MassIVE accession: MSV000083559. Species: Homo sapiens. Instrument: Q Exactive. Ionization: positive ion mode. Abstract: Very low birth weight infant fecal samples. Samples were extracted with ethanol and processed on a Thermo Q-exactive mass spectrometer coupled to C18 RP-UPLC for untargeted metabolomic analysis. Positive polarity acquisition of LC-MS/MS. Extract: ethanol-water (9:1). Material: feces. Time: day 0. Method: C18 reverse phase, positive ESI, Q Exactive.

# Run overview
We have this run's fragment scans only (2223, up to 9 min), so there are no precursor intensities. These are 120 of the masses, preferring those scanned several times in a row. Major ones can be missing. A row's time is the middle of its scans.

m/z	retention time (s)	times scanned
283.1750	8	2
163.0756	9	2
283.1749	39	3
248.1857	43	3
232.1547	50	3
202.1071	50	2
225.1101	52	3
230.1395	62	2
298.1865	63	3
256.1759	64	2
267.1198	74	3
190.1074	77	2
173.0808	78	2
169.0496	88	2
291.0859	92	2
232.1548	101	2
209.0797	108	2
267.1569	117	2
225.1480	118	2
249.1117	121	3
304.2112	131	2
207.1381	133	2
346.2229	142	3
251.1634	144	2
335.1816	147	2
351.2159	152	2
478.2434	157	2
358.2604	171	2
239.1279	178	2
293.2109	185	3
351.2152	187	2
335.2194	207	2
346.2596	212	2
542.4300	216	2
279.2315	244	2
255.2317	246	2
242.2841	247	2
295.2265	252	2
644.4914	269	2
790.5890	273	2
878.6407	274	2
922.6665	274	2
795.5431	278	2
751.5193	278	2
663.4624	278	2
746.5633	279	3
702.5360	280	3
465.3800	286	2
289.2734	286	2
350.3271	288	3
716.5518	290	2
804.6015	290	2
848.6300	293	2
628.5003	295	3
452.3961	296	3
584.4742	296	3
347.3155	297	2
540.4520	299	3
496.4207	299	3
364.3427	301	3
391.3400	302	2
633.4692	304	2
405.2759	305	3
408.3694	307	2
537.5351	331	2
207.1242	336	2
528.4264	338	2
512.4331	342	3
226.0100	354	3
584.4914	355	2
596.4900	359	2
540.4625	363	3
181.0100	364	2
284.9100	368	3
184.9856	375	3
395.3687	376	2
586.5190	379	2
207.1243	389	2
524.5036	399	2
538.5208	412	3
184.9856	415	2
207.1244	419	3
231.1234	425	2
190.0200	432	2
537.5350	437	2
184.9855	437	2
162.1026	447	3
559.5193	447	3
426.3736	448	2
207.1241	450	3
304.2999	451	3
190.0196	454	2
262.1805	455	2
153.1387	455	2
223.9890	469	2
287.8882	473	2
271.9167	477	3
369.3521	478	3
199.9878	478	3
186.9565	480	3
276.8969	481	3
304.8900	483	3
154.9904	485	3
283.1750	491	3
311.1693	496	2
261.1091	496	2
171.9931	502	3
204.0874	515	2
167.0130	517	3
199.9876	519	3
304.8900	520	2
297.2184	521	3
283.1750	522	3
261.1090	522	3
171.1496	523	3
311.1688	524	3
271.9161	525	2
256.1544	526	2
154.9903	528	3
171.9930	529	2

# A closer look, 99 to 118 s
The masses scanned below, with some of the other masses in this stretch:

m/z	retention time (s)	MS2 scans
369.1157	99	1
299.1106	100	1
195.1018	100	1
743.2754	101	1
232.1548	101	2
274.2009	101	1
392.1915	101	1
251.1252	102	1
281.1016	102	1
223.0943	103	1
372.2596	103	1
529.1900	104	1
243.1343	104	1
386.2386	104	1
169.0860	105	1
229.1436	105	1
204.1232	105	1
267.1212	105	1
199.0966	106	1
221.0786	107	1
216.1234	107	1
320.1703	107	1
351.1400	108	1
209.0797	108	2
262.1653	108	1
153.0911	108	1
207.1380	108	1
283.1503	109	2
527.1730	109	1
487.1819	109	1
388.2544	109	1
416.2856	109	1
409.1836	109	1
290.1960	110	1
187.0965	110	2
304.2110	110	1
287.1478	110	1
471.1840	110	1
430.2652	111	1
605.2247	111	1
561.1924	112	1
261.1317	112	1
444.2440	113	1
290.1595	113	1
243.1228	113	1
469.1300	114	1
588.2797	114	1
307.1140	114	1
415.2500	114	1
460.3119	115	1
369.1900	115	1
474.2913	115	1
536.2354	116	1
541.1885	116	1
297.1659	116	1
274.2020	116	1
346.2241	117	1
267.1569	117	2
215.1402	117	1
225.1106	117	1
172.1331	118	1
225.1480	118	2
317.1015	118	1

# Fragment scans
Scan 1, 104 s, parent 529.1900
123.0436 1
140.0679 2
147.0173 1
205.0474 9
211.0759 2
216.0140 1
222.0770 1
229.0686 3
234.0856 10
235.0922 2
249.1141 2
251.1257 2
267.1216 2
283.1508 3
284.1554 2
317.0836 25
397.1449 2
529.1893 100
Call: Likely formula C22H34O13 ([M+Na]+, ion C22H34NaO13+). Confidence 0.91.
Fragment ions: 529.1893: C22H34NaO13+ (precursor); 397.1449: C17H26NaO9+; 317.0836: C11H18NaO9+; 283.1508: C13H24NaO5+; 251.1257: C12H20NaO4+; 249.1141: C14H17O4+; 234.0856: C11H15NaO4+•; 229.0686: C8H14NaO6+; 211.0759: C14H11O2+; 205.0474: C9H10NaO4+; 123.0436: C7H7O2+

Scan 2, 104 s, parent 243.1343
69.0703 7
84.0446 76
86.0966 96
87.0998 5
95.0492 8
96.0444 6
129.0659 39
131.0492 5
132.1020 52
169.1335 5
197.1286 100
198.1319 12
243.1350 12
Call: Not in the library, but it fragments like Pyroglutamylvaline (CC(C)C(NC(=O)C1CCC(=O)N1)C(=O)O) offset by +14.0157 = +CH2. Likely C11H18N2O4, observed as [M+H]+. Most simply one more CH2 (methylated form or homolog), position undetermined. Treat the relationship as a lead only.
Fragment ions: 243.1350: C11H19N2O4+ (precursor); 197.1286: C10H17N2O2+; 169.1335: C9H17N2O+; 132.1020: C6H14NO2+; 129.0659: C5H9N2O2+; 86.0966: C5H12N+; 84.0446: C4H6NO+; 69.0703: C5H9+

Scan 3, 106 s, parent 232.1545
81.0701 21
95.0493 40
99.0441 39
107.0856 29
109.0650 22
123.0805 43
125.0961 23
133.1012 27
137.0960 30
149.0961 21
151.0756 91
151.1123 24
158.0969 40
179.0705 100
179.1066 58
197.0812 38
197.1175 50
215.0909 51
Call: Likely formula C11H18O4 ([M+NH4]+, ion C11H22NO4+). Confidence 0.94.
Fragment ions: 197.1175: C11H17O3+; 179.1066: C11H15O2+; 151.1123: C10H15O+; 151.0756: C9H11O2+; 149.0961: C10H13O+; 137.0960: C9H13O+; 133.1012: C10H13+; 125.0961: C8H13O+; 123.0805: C8H11O+; 109.0650: C7H9O+; 107.0856: C8H11+; 99.0441: C5H7O2+; 95.0493: C6H7O+; 81.0701: C6H9+

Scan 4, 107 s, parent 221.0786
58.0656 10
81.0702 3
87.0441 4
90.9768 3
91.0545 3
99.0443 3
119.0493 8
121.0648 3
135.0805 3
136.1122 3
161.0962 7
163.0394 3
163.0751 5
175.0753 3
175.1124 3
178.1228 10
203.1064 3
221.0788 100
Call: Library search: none. No confident formula. By mass alone: 91.0545 C7H7+, 87.0441 C4H7O2+, 81.0702 C6H9+, 58.0656 C3H8N+. Possible markers: 91.0545 (benzyl or tropylium).

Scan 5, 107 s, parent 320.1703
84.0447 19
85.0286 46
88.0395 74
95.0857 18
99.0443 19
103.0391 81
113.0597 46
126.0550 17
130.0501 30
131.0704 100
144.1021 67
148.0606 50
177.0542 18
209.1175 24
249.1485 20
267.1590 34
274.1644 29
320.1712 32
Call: Likely formula C14H25NO7 ([M+H]+, ion C14H26NO7+). Confidence 0.73.
Fragment ions: 320.1712: C14H26NO7+ (precursor); 274.1644: C13H24NO5+; 209.1175: C12H17O3+; 148.0606: C5H10NO4+; 144.1021: C7H14NO2+; 131.0704: C6H11O3+; 130.0501: C5H8NO3+; 126.0550: C6H8NO2+; 113.0597: C6H9O2+; 103.0391: C4H7O3+; 99.0443: C5H7O2+; 95.0857: C7H11+; 88.0395: C3H6NO2+; 85.0286: C4H5O2+; 84.0447: C4H6NO+

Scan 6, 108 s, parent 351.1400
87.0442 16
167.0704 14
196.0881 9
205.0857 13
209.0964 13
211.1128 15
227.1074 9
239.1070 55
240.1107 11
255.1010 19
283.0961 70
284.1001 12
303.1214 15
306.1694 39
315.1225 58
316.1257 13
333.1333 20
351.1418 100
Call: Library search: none. No confident formula. By mass alone: 87.0442 C4H7O2+.

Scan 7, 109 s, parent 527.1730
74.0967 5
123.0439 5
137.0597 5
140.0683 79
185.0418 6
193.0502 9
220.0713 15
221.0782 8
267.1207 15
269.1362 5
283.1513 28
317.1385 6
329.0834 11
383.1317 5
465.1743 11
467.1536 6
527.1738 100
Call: Tentative composition C22H32NaO13+. Confidence 0.67.
Fragment ions: 527.1738: C22H32NaO13+ (precursor); 467.1536: C20H28NaO11+; 465.1743: C21H30NaO10+; 329.0834: C12H18NaO9+; 283.1513: C13H24NaO5+; 269.1362: C12H22NaO5+; 267.1207: C12H20NaO5+; 221.0782: C10H14NaO4+; 220.0713: C10H13NaO4+•; 193.0502: C10H9O4+; 185.0418: C6H10NaO5+; 137.0597: C8H9O2+; 123.0439: C7H7O2+

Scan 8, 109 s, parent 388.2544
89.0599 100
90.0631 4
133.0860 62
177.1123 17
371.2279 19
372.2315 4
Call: Best structure, with high confidence: Octaethylene glycol, OCCOCCOCCOCCOCCOCCOCCOCCO (C16H34O9, [M+NH4]+). Confidence 0.90. Likely class: Organooxygen compounds.
Chance of each structure for C16H34O9 [M+NH4]+: Octaethylene glycol, OCCOCCOCCOCCOCCOCCOCCOCCO, p=0.90; none of these, p=0.10
Fragment ions: 371.2279: C16H35O9+; 177.1123: C8H17O4+ (piece *CCOCCOCCOCCO); 133.0860: C6H13O3+ (piece *CCOCCOCCO); 89.0599: C4H9O2+ (piece *CCOCCO)

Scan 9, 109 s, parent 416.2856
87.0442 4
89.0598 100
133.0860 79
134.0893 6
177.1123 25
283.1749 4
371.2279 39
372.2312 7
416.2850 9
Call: Likely formula C18H38O9 ([M+NH4]+, ion C18H42NO9+). Confidence 0.84. Likely class: Organooxygen compounds.
Chance of each structure for C18H38O9 [M+NH4]+: 3,6,9,12,15,18,21,24-octaoxahexacosan-1-ol, CCOCCOCCOCCOCCOCCOCCOCCOCCO, p=0.41; none of these, p=0.59
Fragment ions: 416.2850: C18H42NO9+ (precursor); 371.2279: C16H35O9+; 283.1749: C12H27O7+; 177.1123: C8H17O4+; 133.0860: C6H13O3+; 89.0598: C4H9O2+; 87.0442: C4H7O2+

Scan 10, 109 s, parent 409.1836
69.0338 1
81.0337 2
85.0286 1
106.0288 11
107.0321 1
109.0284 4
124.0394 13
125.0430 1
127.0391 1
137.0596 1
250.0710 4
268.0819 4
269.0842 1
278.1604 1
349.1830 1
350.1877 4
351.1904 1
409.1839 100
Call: Appears at about the same time as scan 8, and together they fit one molecule, C16H34O9, as [M+NH4]+ there and [M+K]+ here. The ion is then C16H34KO9+.

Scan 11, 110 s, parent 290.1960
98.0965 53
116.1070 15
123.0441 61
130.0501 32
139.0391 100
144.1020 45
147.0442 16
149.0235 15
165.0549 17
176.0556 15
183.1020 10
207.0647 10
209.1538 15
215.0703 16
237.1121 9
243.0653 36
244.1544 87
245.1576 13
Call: Tentative composition C14H28NO5+. This scan alone may not settle the call. Confidence 0.72.
Fragment ions: 244.1544: C12H22NO4+; 209.1538: C13H21O2+; 176.0556: C6H10NO5+; 147.0442: C9H7O2+; 144.1020: C7H14NO2+; 139.0391: C7H7O3+; 130.0501: C5H8NO3+; 123.0441: C7H7O2+; 116.1070: C6H14NO+; 98.0965: C6H12N+

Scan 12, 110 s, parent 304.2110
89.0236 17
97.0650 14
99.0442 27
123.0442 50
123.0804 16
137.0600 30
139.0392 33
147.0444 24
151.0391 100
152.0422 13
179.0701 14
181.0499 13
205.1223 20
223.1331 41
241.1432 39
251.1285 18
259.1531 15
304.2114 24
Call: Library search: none. No confident formula. Losses from the precursor: C2H7N to 259.1531. By mass alone: 89.0236 C3H5O3+.

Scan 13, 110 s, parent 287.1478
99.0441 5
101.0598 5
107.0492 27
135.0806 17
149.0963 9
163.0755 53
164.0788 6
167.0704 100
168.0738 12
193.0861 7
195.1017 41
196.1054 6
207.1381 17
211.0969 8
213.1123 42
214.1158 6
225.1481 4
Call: Likely formula C14H22O6 ([M+H]+, ion C14H23O6+). Confidence 0.86.
Chance of each structure for C14H22O6 [M+H]+: COc1cc(CCCO)cc(OC)c1OC(CO)CO, p=0.14; none of these, p=0.86
Fragment ions: 225.1481: C13H21O3+; 213.1123: C11H17O4+; 211.0969: C11H15O4+; 207.1381: C13H19O2+; 195.1017: C11H15O3+; 193.0861: C11H13O3+; 167.0704: C9H11O3+; 149.0963: C10H13O+; 135.0806: C9H11O+; 107.0492: C7H7O+; 101.0598: C5H9O2+; 99.0441: C5H7O2+

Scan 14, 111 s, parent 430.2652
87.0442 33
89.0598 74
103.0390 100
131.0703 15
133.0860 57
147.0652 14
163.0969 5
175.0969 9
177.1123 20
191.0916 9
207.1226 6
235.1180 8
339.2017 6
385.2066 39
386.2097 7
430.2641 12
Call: Likely formula C18H36O10 ([M+NH4]+, ion C18H40NO10+). Confidence 0.94.
Chance of each structure for C18H36O10 [M+NH4]+: CCOC(=O)COCCOCCOCCOCCOCCOCCOCCO, p=0.35; COC(=O)CCOCCOCCOCCOCCOCCOCCOCCO, p=0.13; none of these, p=0.52
Fragment ions: 430.2641: C18H40NO10+ (precursor); 385.2066: C16H33O10+; 339.2017: C15H31O8+; 235.1180: C10H19O6+; 207.1226: C9H19O5+; 191.0916: C8H15O5+; 177.1123: C8H17O4+; 175.0969: C8H15O4+; 163.0969: C7H15O4+; 147.0652: C6H11O4+; 133.0860: C6H13O3+; 131.0703: C6H11O3+; 103.0390: C4H7O3+; 89.0598: C4H9O2+; 87.0442: C4H7O2+

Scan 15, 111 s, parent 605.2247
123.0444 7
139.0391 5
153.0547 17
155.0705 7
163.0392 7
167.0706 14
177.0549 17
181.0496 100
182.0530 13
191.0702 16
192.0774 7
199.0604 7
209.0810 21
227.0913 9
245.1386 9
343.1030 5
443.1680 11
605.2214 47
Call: Tentative composition C28H38NaO13+. This scan alone may not settle the call. Confidence 0.64.
Chance of each structure for C28H38O13 [M+Na]+: Lyoniresinol 9'-glucoside, COc1cc(C2c3c(cc(OC)c(O)c3OC)CC(CO)C2COC2OC(CO)C(O)C(O)C2O)cc(OC)c1O, p=0.13; COc1cc(CC2COC(c3cc(OC)c(O)c(OC)c3)C2COC2OC(CO)C(O)C(O)C2O)cc(OC)c1O, p=0.05; none of these, p=0.82
Fragment ions: 605.2214: C28H38NaO13+ (precursor); 443.1680: C22H28NaO8+; 343.1030: C15H19O9+; 245.1386: C12H21O5+; 227.0913: C11H15O5+; 209.0810: C11H13O4+; 199.0604: C9H11O5+; 191.0702: C11H11O3+; 181.0496: C9H9O4+; 177.0549: C10H9O3+; 167.0706: C9H11O3+; 163.0392: C9H7O3+; 155.0705: C8H11O3+; 153.0547: C8H9O3+; 139.0391: C7H7O3+; 123.0444: C7H7O2+

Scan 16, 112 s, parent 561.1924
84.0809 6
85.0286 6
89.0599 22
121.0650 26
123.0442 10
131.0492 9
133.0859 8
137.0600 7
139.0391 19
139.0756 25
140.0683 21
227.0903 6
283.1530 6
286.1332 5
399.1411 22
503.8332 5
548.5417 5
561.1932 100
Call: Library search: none. No confident formula. Losses from the precursor: C6H10O5 to 399.1411. By mass alone: 89.0599 C4H9O2+, 85.0286 C4H5O2+, 84.0809 C5H10N+. Possible markers: 89.0599 (polyethylene glycol unit), 84.0809 (lysine or pipecolate immonium).

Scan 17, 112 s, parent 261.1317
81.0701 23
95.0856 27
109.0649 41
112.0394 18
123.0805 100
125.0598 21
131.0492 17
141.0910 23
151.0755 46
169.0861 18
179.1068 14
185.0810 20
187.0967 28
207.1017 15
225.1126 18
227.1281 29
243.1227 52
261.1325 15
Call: Tentative composition C12H21O6+. This ion alone may not settle the call. Confidence 0.73.
Fragment ions: 261.1325: C12H21O6+ (precursor); 243.1227: C12H19O5+; 225.1126: C12H17O4+; 207.1017: C12H15O3+; 187.0967: C9H15O4+; 185.0810: C9H13O4+; 179.1068: C11H15O2+; 169.0861: C9H13O3+; 151.0755: C9H11O2+; 141.0910: C8H13O2+; 131.0492: C9H7O+; 125.0598: C7H9O2+; 123.0805: C8H11O+; 109.0649: C7H9O+; 95.0856: C7H11+; 81.0701: C6H9+

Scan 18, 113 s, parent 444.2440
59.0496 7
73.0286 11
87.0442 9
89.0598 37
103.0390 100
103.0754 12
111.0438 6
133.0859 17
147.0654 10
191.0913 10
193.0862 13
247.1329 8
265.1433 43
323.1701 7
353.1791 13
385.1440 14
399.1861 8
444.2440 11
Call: Tentative composition C19H34N5O7+. This scan alone may not settle the call. Confidence 0.72.
Fragment ions: 444.2440: C19H34N5O7+ (precursor); 399.1861: C17H27N4O7+; 323.1701: C15H23N4O4+; 247.1329: C15H19O3+; 193.0862: C11H13O3+; 191.0913: C8H15O5+; 147.0654: C6H11O4+; 133.0859: C6H13O3+; 111.0438: C6H7O2+; 103.0754: C5H11O2+; 103.0390: C4H7O3+; 89.0598: C4H9O2+; 87.0442: C4H7O2+; 73.0286: C3H5O2+; 59.0496: C3H7O+

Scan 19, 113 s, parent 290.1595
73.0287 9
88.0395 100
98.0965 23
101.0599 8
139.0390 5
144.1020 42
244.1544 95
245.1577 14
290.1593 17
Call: Likely formula C13H23NO6 ([M+H]+, ion C13H24NO6+). Confidence 0.95.
Fragment ions: 290.1593: C13H24NO6+ (precursor); 244.1544: C12H22NO4+; 144.1020: C7H14NO2+; 139.0390: C7H7O3+; 101.0599: C5H9O2+; 98.0965: C6H12N+; 88.0395: C3H6NO2+; 73.0287: C3H5O2+

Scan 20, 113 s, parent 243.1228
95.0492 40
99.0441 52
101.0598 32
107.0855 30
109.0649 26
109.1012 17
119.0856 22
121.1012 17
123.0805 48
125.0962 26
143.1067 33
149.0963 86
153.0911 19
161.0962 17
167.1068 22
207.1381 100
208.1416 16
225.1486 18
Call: Likely formula C12H18O5 ([M+H]+, ion C12H19O5+). Confidence 0.84.
Fragment ions: 167.1068: C10H15O2+; 161.0962: C11H13O+; 153.0911: C9H13O2+; 149.0963: C10H13O+; 143.1067: C8H15O2+; 125.0962: C8H13O+; 123.0805: C8H11O+; 121.1012: C9H13+; 119.0856: C9H11+; 109.1012: C8H13+; 109.0649: C7H9O+; 107.0855: C8H11+; 101.0598: C5H9O2+; 99.0441: C5H7O2+; 95.0492: C6H7O+

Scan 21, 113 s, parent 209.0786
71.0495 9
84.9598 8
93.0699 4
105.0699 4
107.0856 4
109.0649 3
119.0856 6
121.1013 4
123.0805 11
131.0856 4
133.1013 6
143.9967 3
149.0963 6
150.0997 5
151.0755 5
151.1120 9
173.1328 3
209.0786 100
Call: Tentative composition C9H14NaO4+. Confidence 0.56.
Fragment ions: 209.0786: C9H14NaO4+ (precursor); 151.0755: C9H11O2+; 123.0805: C8H11O+; 109.0649: C7H9O+; 107.0856: C8H11+; 105.0699: C8H9+; 93.0699: C7H9+; 71.0495: C4H7O+

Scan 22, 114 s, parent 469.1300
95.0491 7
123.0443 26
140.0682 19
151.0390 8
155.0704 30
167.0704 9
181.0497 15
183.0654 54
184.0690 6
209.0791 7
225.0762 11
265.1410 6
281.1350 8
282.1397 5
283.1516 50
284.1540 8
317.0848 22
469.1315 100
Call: Likely formula C19H26O12 ([M+Na]+, ion C19H26NaO12+). Confidence 0.89.
Fragment ions: 469.1315: C19H26NaO12+ (precursor); 281.1350: C13H22NaO5+; 265.1410: C13H22NaO4+; 225.0762: C11H13O5+; 209.0791: C9H14NaO4+; 183.0654: C9H11O4+; 181.0497: C9H9O4+; 167.0704: C9H11O3+; 155.0704: C8H11O3+; 151.0390: C8H7O3+; 123.0443: C7H7O2+; 95.0491: C6H7O+

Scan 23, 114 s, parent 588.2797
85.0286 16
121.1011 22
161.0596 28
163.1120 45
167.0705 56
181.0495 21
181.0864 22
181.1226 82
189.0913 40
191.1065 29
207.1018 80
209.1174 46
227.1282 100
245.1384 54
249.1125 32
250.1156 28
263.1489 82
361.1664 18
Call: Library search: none. Formula candidates: C31H42NO10+ 0.24. By mass alone: 121.1011 C9H13+, 85.0286 C4H5O2+.

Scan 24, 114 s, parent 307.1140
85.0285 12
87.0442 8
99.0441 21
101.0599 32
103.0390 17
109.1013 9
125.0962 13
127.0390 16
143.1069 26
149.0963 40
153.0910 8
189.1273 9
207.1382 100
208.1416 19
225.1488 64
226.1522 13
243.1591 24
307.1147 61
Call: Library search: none. No confident formula. By mass alone: 109.1013 C8H13+, 103.0390 C4H7O3+, 87.0442 C4H7O2+, 85.0285 C4H5O2+.

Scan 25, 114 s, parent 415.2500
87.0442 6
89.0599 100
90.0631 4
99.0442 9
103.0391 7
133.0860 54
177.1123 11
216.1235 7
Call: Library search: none. Formula candidates: C25H35O5+ 0.23. By mass alone: 103.0391 C4H7O3+, 89.0599 C4H9O2+, 87.0442 C4H7O2+. Possible markers: 89.0599 (polyethylene glycol unit).

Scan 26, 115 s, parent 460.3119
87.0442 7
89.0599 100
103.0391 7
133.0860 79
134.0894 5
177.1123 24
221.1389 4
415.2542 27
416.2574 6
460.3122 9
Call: Tentatively PEG-10EO, CCOCCOCCOCCOCCOCCOCCOCCOCCOCCO (C20H42O10, [M+NH4]+). Confidence 0.55. Likely class: Organooxygen compounds.
Chance of each structure for C20H42O10 [M+NH4]+: PEG-10EO, CCOCCOCCOCCOCCOCCOCCOCCOCCOCCO, p=0.55; none of these, p=0.45
Fragment ions: 460.3122: C20H46NO10+ (precursor); 415.2542: C18H39O10+; 221.1389: C10H21O5+; 177.1123: C8H17O4+; 133.0860: C6H13O3+; 103.0391: C4H7O3+; 89.0599: C4H9O2+; 87.0442: C4H7O2+

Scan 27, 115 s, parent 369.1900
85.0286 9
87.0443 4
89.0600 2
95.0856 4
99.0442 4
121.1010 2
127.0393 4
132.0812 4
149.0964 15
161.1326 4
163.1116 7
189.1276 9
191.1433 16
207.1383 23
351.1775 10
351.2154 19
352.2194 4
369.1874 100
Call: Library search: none. No confident formula. Losses from the precursor: C6H10O5 to 207.1383, C6H12O6 to 189.1276. By mass alone: 161.1326 C12H17+, 132.0812 C9H10N+, 121.1010 C9H13+, 95.0856 C7H11+, 89.0600 C4H9O2+, 87.0443 C4H7O2+, 85.0286 C4H5O2+.

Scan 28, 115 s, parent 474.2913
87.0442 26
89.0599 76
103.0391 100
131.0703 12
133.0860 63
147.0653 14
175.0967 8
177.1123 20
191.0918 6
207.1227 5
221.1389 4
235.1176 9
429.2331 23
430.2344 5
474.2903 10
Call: Likely formula C20H40O11 ([M+NH4]+, ion C20H44NO11+). Confidence 0.98.
Chance of each structure for C20H40O11 [M+NH4]+: CCOC(=O)COCCOCCOCCOCCOCCOCCOCCOCCO (in silico), p=0.19; none of these, p=0.81
Fragment ions: 474.2903: C20H44NO11+ (precursor); 429.2331: C18H37O11+; 235.1176: C10H19O6+; 221.1389: C10H21O5+; 207.1227: C9H19O5+; 191.0918: C8H15O5+; 177.1123: C8H17O4+; 175.0967: C8H15O4+; 147.0653: C6H11O4+; 133.0860: C6H13O3+; 131.0703: C6H11O3+; 103.0391: C4H7O3+; 89.0599: C4H9O2+; 87.0442: C4H7O2+

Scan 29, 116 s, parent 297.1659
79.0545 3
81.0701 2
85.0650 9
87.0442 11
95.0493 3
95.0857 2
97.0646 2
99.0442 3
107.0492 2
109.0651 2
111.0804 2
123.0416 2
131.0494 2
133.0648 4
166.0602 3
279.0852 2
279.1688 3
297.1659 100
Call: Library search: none. No confident formula. By mass alone: 95.0857 C7H11+, 87.0442 C4H7O2+, 81.0701 C6H9+, 79.0545 C6H7+.

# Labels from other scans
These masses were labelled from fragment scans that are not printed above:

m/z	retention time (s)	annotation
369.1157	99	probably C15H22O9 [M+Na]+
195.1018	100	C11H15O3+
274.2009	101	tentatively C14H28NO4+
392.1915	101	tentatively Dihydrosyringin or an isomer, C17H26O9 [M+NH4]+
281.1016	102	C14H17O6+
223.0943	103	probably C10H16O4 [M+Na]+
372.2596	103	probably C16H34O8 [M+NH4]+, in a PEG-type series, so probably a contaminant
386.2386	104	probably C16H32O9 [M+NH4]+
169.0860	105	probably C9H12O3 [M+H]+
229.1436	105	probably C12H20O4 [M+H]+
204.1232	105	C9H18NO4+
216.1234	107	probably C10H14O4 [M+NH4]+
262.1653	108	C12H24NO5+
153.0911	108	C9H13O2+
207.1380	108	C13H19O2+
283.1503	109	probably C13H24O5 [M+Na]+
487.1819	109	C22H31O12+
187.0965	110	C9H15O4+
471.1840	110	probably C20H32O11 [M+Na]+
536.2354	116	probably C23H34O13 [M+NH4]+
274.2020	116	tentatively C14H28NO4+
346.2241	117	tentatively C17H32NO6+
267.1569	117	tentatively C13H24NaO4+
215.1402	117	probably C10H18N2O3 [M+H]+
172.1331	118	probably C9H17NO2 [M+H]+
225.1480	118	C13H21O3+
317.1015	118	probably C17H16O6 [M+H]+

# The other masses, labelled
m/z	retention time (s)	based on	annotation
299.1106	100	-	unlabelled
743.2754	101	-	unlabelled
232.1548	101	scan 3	probably C11H18O4 [M+NH4]+
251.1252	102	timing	probably [M+Na]+ of the molecule that gives 229.1436 (C12H20O4)
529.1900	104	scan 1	probably C22H34O13 [M+Na]+
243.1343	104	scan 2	probably C11H18N2O4 [M+H]+
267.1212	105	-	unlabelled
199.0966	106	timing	probably [M+H]+ of the molecule that gives 216.1234 (C10H14O4)
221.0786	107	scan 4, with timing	probably [M+Na]+ of the molecule that gives 216.1234 (C10H14O4)
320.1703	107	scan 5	probably C14H25NO7 [M+H]+
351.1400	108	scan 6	unlabelled
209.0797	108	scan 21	tentatively C9H14NaO4+
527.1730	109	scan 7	tentatively C22H32NaO13+
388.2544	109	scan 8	Octaethylene glycol, C16H34O9 [M+NH4]+, usually a lab contaminant
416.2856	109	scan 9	probably C18H38O9 [M+NH4]+, in a PEG-type series, so probably a contaminant
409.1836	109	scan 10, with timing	probably [M+K]+ of the molecule that gives 388.2544 (Octaethylene glycol), usually a lab contaminant
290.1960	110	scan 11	tentatively C14H28NO5+
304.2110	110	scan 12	unlabelled
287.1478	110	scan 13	probably C14H22O6 [M+H]+
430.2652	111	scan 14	probably C18H36O10 [M+NH4]+
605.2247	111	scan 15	tentatively C28H38NaO13+
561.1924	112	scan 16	unlabelled
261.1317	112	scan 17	tentatively C12H21O6+
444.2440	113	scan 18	tentatively C19H34N5O7+
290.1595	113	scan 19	probably C13H23NO6 [M+H]+
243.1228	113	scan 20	probably C12H18O5 [M+H]+
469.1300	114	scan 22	probably C19H26O12 [M+Na]+
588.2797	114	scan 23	unlabelled
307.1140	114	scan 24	unlabelled
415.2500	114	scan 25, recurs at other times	unlabelled (perhaps background, or a peak's tail)
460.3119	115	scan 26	tentatively PEG-10EO, C20H42O10 [M+NH4]+, usually a lab contaminant
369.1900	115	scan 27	unlabelled
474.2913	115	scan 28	probably C20H40O11 [M+NH4]+
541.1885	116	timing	probably [M+Na]+ of the molecule that gives 536.2354 (C23H34O13)
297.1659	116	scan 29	unlabelled
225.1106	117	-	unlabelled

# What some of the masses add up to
- At 105 s, 2 masses probably come from one molecule, C12H20O4: 229.1436 [M+H]+ and 251.1252 [M+Na]+.
- At 107 s, 3 masses probably come from one molecule, C10H14O4: 216.1234 [M+NH4]+, 199.0966 [M+H]+ and 221.0786 [M+Na]+.
- At 109 s, 2 masses probably come from one molecule, Octaethylene glycol (C16H34O9), usually a lab contaminant: 388.2544 [M+NH4]+ and 409.1836 [M+K]+.
- At 116 s, 2 masses probably come from one molecule, C23H34O13: 536.2354 [M+NH4]+ and 541.1885 [M+Na]+.